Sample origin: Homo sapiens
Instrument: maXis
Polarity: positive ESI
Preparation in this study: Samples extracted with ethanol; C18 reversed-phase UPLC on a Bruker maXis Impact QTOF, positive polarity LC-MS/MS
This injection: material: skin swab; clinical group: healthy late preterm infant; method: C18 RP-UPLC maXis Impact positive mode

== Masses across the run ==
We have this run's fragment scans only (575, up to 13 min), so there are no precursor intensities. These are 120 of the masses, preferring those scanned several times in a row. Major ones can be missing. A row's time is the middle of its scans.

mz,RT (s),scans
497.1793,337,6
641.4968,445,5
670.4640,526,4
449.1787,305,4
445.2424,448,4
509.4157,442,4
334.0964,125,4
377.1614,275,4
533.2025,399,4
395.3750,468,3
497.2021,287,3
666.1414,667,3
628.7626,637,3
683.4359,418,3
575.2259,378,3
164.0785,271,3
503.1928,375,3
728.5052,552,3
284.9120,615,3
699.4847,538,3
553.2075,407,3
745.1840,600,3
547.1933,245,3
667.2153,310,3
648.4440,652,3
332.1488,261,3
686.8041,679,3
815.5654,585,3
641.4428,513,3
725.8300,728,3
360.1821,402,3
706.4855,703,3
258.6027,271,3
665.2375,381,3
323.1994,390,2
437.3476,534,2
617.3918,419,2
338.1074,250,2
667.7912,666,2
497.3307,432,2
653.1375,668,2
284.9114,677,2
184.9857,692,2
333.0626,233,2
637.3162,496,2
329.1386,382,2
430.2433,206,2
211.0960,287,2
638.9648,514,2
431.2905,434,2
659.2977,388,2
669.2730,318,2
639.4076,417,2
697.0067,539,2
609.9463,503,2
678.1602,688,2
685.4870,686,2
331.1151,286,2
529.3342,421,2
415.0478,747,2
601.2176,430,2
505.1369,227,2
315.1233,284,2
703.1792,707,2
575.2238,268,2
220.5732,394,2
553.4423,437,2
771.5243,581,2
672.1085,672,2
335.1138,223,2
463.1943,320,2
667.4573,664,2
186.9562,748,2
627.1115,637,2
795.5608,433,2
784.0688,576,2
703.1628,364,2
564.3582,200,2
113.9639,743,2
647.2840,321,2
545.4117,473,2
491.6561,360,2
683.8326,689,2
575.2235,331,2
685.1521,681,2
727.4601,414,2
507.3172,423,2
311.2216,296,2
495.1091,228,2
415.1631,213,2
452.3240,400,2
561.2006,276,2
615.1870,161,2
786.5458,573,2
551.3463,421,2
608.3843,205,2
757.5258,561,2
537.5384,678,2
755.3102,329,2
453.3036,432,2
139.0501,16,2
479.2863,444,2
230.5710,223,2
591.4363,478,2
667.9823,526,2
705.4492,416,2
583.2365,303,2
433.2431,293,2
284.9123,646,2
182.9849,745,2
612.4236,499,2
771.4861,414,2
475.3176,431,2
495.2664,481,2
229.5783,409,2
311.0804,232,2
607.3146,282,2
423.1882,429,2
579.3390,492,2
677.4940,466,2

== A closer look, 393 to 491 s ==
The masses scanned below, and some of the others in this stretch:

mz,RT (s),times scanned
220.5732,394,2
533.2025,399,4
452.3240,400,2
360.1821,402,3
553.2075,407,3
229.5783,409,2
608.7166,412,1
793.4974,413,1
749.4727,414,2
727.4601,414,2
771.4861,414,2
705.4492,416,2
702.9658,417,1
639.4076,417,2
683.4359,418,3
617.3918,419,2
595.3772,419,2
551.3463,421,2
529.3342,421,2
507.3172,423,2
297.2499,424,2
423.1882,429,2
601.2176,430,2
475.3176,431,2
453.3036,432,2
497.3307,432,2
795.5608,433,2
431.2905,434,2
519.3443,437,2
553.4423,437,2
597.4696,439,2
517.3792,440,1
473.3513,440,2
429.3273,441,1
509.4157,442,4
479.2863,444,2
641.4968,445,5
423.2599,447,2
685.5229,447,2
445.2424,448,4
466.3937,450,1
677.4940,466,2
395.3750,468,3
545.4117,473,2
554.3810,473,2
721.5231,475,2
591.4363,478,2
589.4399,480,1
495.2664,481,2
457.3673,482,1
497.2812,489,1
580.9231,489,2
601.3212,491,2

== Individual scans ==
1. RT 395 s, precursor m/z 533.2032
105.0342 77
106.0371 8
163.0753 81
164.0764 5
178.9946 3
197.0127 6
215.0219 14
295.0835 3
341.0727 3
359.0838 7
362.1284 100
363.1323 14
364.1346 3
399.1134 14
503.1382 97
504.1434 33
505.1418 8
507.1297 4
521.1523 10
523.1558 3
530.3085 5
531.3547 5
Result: Best ion formula, uncertain: C26H26FN8O4+. This spectrum alone may not be enough to confirm it. Confidence 0.63.
Ranked candidates for C26H25FN8O4 [M+H]+: 43% C#CCN(Cc1cc2c(=O)[nH]c(C)nc2cc1C)c1ccc(C(=O)NC(CCc2nn[nH]n2)C(=O)O)c(F)c1; 57% not listed

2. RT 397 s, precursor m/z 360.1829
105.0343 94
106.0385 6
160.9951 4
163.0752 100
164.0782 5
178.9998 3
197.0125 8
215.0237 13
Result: Tentatively Di(propylene glycol) dibenzoate, CC(COCC(C)OC(=O)c1ccccc1)OC(=O)c1ccccc1 (C20H22O5, [M+NH4]+). Confidence 0.62. Class: Benzene and substituted derivatives.
Assigned peaks: 163.0752: C10H11O2+; 105.0343: C7H5O+
Ranked candidates for C20H22O5 [M+NH4]+: 62% Di(propylene glycol) dibenzoate, CC(COCC(C)OC(=O)c1ccccc1)OC(=O)c1ccccc1; 14% 2-(2-benzoyloxypropoxy)propyl benzoate, CC(COC(=O)c1ccccc1)OCC(C)OC(=O)c1ccccc1; 6% 2-(1-benzoyloxypropan-2-yloxy)propyl benzoate, CC(COC(=O)c1ccccc1)OC(C)COC(=O)c1ccccc1; 4% 3-(3-benzoyloxypropoxy)propyl benzoate, O=C(OCCCOCCCOC(=O)c1ccccc1)c1ccccc1; 14% not listed

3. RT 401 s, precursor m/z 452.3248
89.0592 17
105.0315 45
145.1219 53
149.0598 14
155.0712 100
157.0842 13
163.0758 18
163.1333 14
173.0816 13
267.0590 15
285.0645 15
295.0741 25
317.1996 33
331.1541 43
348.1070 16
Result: Tentatively Bis[2-(2-butoxyethoxy)ethyl] hexandioate, CCCCOCCOCCOC(=O)CCCCC(=O)OCCOCCOCCCC (C22H42O8, [M+NH4]+). Confidence 0.51.
Assigned peaks: 173.0816: C8H13O4+; 163.1333: C8H19O3+; 163.0758: C10H11O2+; 155.0712: C8H11O3+; 149.0598: C9H9O2+; 145.1219: C8H17O2+; 89.0592: C4H9O2+
Ranked candidates for C22H42O8 [M+NH4]+: 51% Bis[2-(2-butoxyethoxy)ethyl] hexandioate, CCCCOCCOCCOC(=O)CCCCC(=O)OCCOCCOCCCC; 7% bis[2-[2-(2-methylpropoxy)ethoxy]ethyl] hexanedioate, CC(C)COCCOCCOC(=O)CCCCC(=O)OCCOCCOCC(C)C; 5% bis[2-(2-butoxyethoxy)ethyl] 3-methylpentanedioate, CCCCOCCOCCOC(=O)CC(C)CC(=O)OCCOCCOCCCC; 3% bis[2-(2-butoxyethoxy)ethyl] 2-propylpropanedioate, CCCCOCCOCCOC(=O)C(CCC)C(=O)OCCOCCOCCCC; 34% not listed

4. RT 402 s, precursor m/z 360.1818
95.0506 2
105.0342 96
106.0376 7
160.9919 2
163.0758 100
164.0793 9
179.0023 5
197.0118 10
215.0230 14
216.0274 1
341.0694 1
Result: Tentatively Di(propylene glycol) dibenzoate, CC(COCC(C)OC(=O)c1ccccc1)OC(=O)c1ccccc1 (C20H22O5, [M+NH4]+). Confidence 0.62. Class: Benzene and substituted derivatives.
Assigned peaks: 163.0758: C10H11O2+; 105.0342: C7H5O+
Ranked candidates for C20H22O5 [M+NH4]+: 62% Di(propylene glycol) dibenzoate, CC(COCC(C)OC(=O)c1ccccc1)OC(=O)c1ccccc1; 14% 2-(2-benzoyloxypropoxy)propyl benzoate, CC(COC(=O)c1ccccc1)OCC(C)OC(=O)c1ccccc1; 6% 2-(1-benzoyloxypropan-2-yloxy)propyl benzoate, CC(COC(=O)c1ccccc1)OC(C)COC(=O)c1ccccc1; 4% 3-(3-benzoyloxypropoxy)propyl benzoate, O=C(OCCCOCCCOC(=O)c1ccccc1)c1ccccc1; 14% not listed

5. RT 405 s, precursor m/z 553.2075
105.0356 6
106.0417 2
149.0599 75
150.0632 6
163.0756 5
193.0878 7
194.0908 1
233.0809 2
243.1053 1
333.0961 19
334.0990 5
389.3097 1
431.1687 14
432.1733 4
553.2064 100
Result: C28H34NaO10+; most likely C28H34O10 as [M+Na]+. No structure assigned. Confidence 0.76.
Assigned peaks: 553.2064: C28H34NaO10+ precursor; 193.0878: C11H13O3+; 163.0756: C10H11O2+; 149.0599: C9H9O2+; 105.0356: C7H5O+

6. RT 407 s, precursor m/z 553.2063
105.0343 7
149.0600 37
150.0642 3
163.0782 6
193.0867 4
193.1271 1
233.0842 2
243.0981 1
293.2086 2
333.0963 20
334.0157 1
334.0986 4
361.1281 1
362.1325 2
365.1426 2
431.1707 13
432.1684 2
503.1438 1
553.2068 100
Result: C28H34NaO10+; most likely C28H34O10 as [M+Na]+. No structure assigned. Confidence 0.73.
Assigned peaks: 553.2068: C28H34NaO10+ precursor; 193.0867: C11H13O3+; 149.0600: C9H9O2+; 105.0343: C7H5O+
Ranked candidates for C28H34O10 [M+Na]+: 7% bis[2-(2-benzoyloxyethoxy)ethyl] hexanedioate, O=C(CCCCC(=O)OCCOCCOC(=O)c1ccccc1)OCCOCCOC(=O)c1ccccc1; 4% O=C(CCC(=O)OCCOCCOC(=O)c1ccccc1)OCCCOCCCOC(=O)c1ccccc1 (in silico); 89% not listed

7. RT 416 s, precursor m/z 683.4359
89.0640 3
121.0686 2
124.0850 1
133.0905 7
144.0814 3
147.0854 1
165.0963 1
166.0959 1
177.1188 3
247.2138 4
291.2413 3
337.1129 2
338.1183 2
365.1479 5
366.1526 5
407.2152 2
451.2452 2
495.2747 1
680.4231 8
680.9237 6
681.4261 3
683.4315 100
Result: Best ion formula, uncertain: C35H64NaO11+. A better scan would help confirm this.

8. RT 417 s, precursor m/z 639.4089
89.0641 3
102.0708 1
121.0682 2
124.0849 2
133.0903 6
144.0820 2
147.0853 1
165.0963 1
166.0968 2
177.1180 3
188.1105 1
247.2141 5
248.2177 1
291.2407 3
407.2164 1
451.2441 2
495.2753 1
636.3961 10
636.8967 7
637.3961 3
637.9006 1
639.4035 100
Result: Best ion formula, uncertain: C33H60NaO10+. A better scan would help confirm this.

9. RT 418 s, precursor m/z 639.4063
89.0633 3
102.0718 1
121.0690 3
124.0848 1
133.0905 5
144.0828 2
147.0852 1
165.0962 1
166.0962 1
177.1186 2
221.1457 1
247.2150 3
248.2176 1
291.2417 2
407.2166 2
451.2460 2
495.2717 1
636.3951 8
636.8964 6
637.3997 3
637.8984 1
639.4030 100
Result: Best ion formula, uncertain: C33H60NaO10+. A better scan would help confirm this.

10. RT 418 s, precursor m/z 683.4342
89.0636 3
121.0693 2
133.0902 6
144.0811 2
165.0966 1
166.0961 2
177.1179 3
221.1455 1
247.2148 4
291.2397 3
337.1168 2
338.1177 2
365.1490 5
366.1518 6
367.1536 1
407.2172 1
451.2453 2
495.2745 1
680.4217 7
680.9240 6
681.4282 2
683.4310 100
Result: Best ion formula, uncertain: C35H64NaO11+. A better scan would help confirm this.

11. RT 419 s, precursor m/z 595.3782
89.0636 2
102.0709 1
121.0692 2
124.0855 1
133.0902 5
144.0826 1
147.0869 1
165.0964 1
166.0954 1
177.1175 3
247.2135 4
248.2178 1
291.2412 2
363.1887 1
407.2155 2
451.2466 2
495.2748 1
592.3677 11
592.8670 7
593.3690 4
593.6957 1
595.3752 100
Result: Best ion formula, uncertain: C31H56NaO9+. A better scan would help confirm this.

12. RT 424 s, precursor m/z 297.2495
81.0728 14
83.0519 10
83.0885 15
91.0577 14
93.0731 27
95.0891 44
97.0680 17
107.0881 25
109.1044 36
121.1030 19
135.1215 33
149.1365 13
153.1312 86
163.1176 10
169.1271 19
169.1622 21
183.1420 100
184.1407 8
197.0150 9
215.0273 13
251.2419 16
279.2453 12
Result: Precursor loses CH2O2 to 251.2419.

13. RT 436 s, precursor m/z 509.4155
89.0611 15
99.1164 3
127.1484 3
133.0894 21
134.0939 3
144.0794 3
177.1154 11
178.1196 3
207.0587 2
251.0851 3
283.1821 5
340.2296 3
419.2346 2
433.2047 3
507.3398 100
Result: Best ion formula, uncertain: C26H57N2O7+. This ion alone may not settle the call. Some main peaks are unassigned, so the spectrum may be mixed.

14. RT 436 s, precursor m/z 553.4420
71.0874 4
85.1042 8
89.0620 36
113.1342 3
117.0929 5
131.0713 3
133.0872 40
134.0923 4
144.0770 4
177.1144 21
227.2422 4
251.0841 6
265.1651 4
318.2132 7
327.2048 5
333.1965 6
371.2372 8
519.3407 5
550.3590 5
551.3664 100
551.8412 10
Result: Best ion formula, uncertain: C28H61N2O8+. This ion alone may not settle the call. Some main peaks are unassigned, so the spectrum may be mixed.

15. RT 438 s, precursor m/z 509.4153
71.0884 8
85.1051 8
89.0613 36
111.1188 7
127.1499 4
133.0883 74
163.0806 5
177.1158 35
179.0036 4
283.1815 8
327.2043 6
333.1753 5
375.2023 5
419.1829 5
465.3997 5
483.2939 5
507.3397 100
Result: Fragments with one fitting formula: 111.1188 C8H15+, 89.0613 C4H9O2+. Often a marker: 89.0613 (polyethylene glycol unit); isomers are possible.

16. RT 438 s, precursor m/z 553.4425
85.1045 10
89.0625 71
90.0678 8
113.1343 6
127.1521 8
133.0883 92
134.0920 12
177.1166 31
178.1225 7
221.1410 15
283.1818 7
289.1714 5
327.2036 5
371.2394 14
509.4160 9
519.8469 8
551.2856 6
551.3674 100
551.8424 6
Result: Composition C28H61N2O8+; not identified further. This ion alone may not settle the call. Some main peaks are unassigned, so the spectrum may be mixed.

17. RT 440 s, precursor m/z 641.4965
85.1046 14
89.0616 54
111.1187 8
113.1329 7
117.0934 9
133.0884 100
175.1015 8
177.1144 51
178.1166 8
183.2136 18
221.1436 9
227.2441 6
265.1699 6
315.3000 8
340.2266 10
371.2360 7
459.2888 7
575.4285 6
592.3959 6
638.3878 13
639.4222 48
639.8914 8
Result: Fragments with one fitting formula: 113.1329 C8H17+, 111.1187 C8H15+, 89.0616 C4H9O2+. Often a marker: 89.0616 (polyethylene glycol unit); isomers are possible.

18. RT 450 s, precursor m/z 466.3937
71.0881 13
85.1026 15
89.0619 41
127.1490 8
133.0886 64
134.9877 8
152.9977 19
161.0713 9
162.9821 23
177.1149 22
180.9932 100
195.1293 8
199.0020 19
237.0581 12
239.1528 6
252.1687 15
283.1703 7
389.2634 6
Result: Fragments with one fitting formula: 127.1490 C9H19+, 85.1026 C6H13+.

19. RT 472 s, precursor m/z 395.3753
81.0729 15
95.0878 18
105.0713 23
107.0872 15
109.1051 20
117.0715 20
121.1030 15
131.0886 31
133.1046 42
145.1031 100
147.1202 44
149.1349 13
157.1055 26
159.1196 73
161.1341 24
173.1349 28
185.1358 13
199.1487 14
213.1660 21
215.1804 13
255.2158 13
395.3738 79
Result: Fragments with one fitting formula: 121.1030 C9H13+, 107.0872 C8H11+.

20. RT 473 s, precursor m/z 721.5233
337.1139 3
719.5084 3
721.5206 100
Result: Composition C40H74NaO9+; not identified further. This ion alone may not settle the call.

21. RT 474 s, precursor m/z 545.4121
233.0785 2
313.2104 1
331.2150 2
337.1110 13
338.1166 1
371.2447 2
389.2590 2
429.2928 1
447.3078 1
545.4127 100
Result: Best ion formula, uncertain: C32H58NaO5+. This ion alone may not settle the call.

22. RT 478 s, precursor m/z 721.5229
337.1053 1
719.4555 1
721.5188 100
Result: Composition C40H74NaO9+; not identified further. This ion alone may not settle the call.

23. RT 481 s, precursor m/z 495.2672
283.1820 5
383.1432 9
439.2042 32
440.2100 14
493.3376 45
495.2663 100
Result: Composition C30H40O4P+; not identified further. Confidence 0.98. Class: Organic phosphoric acids and derivatives. A better scan would help confirm this.
Assigned peaks: 495.2663: C30H40O4P+ precursor; 439.2042: C26H32O4P+ (loss of C4H8); 383.1432: C22H24O4P+

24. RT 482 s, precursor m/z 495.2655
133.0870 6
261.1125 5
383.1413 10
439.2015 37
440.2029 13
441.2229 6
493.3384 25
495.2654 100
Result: Tentatively tris(4-tert-butylphenyl) phosphate, CC(C)(C)c1ccc(OP(=O)(Oc2ccc(C(C)(C)C)cc2)Oc2ccc(C(C)(C)C)cc2)cc1 (C30H39O4P, [M+H]+). Confidence 0.58. Class: Organic phosphoric acids and derivatives. A better scan would help confirm this.
Assigned peaks: 495.2654: C30H40O4P+ precursor; 441.2229: C26H34O4P+ (loss of C4H6); 439.2015: C26H32O4P+ (loss of C4H8); 383.1413: C22H24O4P+
Ranked candidates for C30H39O4P [M+H]+: 58% tris(4-tert-butylphenyl) phosphate, CC(C)(C)c1ccc(OP(=O)(Oc2ccc(C(C)(C)C)cc2)Oc2ccc(C(C)(C)C)cc2)cc1; 3% Tris(tert-butylphenyl) phosphate, CC(C)(C)c1ccccc1OP(=O)(Oc1ccccc1C(C)(C)C)Oc1ccccc1C(C)(C)C; 3% tris(3-tert-butylphenyl) phosphate, CC(C)(C)c1cccc(OP(=O)(Oc2cccc(C(C)(C)C)c2)Oc2cccc(C(C)(C)C)c2)c1; 36% not listed

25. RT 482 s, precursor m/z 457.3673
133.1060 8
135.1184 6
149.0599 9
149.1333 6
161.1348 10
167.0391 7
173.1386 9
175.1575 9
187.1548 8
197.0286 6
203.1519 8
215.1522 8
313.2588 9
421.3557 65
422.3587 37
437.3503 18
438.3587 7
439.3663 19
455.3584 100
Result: Fragments with one fitting formula: 149.1333 C11H17+, 135.1184 C10H15+.

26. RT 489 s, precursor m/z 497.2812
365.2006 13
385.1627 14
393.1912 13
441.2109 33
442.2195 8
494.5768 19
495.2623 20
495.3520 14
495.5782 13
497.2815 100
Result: Composition C28H43NaO4P+; not identified further. This ion alone may not settle the call.

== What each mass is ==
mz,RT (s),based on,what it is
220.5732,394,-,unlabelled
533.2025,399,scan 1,tentatively C26H26FN8O4+
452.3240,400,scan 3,"tentatively Bis[2-(2-butoxyethoxy)ethyl] hexandioate, C22H42O8 [M+NH4]+, usually a lab contaminant"
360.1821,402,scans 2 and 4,"tentatively Di(propylene glycol) dibenzoate, C20H22O5 [M+NH4]+, usually a lab contaminant"
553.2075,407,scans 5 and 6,probably C28H34O10 [M+Na]+
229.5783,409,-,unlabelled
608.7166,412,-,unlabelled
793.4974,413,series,"probably a PEG-type polymer or detergent, one of a series 44.026 Da apart in neutral mass"
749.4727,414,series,"probably a PEG-type polymer or detergent, one of a series 44.026 Da apart in neutral mass"
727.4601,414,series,"probably a PEG-type polymer or detergent, one of a series 44.026 Da apart in neutral mass"
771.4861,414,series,"probably a PEG-type polymer or detergent, one of a series 44.026 Da apart in neutral mass"
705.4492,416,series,"probably a PEG-type polymer or detergent, one of a series 44.026 Da apart in neutral mass"
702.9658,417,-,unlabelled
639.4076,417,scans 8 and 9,"tentatively C33H60NaO10+, in a PEG-type series, so probably a contaminant"
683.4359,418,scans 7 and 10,"tentatively C35H64NaO11+, in a PEG-type series, so probably a contaminant"
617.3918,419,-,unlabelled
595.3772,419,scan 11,"tentatively C31H56NaO9+, in a PEG-type series, so probably a contaminant"
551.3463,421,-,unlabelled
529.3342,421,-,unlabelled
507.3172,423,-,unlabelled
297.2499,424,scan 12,unlabelled
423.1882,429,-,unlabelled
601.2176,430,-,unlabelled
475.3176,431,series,"probably a PEG-type polymer or detergent, one of a series 44.026 Da apart in neutral mass"
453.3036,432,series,"probably a PEG-type polymer or detergent, one of a series 44.026 Da apart in neutral mass"
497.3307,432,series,"probably a PEG-type polymer or detergent, one of a series 44.026 Da apart in neutral mass"
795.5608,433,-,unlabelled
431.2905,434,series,"probably a PEG-type polymer or detergent, one of a series 44.026 Da apart in neutral mass"
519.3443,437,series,"probably a PEG-type polymer or detergent, one of a series 44.026 Da apart in neutral mass"
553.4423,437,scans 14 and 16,tentatively C28H61N2O8+ (the spectrum may be mixed)
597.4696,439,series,"probably a PEG-type polymer or detergent, one of a series 44.026 Da apart in neutral mass"
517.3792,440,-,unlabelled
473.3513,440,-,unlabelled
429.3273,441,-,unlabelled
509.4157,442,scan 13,tentatively C26H57N2O7+ (the spectrum may be mixed)
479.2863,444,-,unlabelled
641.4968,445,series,"probably a PEG-type polymer or detergent, one of a series 44.026 Da apart in neutral mass"
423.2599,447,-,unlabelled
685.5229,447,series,"probably a PEG-type polymer or detergent, one of a series 44.026 Da apart in neutral mass"
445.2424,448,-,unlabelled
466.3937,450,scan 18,unlabelled
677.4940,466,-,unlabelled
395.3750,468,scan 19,unlabelled
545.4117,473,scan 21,tentatively C32H58NaO5+
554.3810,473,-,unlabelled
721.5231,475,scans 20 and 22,probably C40H74NaO9+
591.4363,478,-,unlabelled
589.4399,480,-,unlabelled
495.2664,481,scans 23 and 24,"tentatively tris(4-tert-butylphenyl) phosphate, C30H39O4P [M+H]+, usually a lab contaminant"
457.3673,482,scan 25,unlabelled
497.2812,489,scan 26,probably C28H43NaO4P+
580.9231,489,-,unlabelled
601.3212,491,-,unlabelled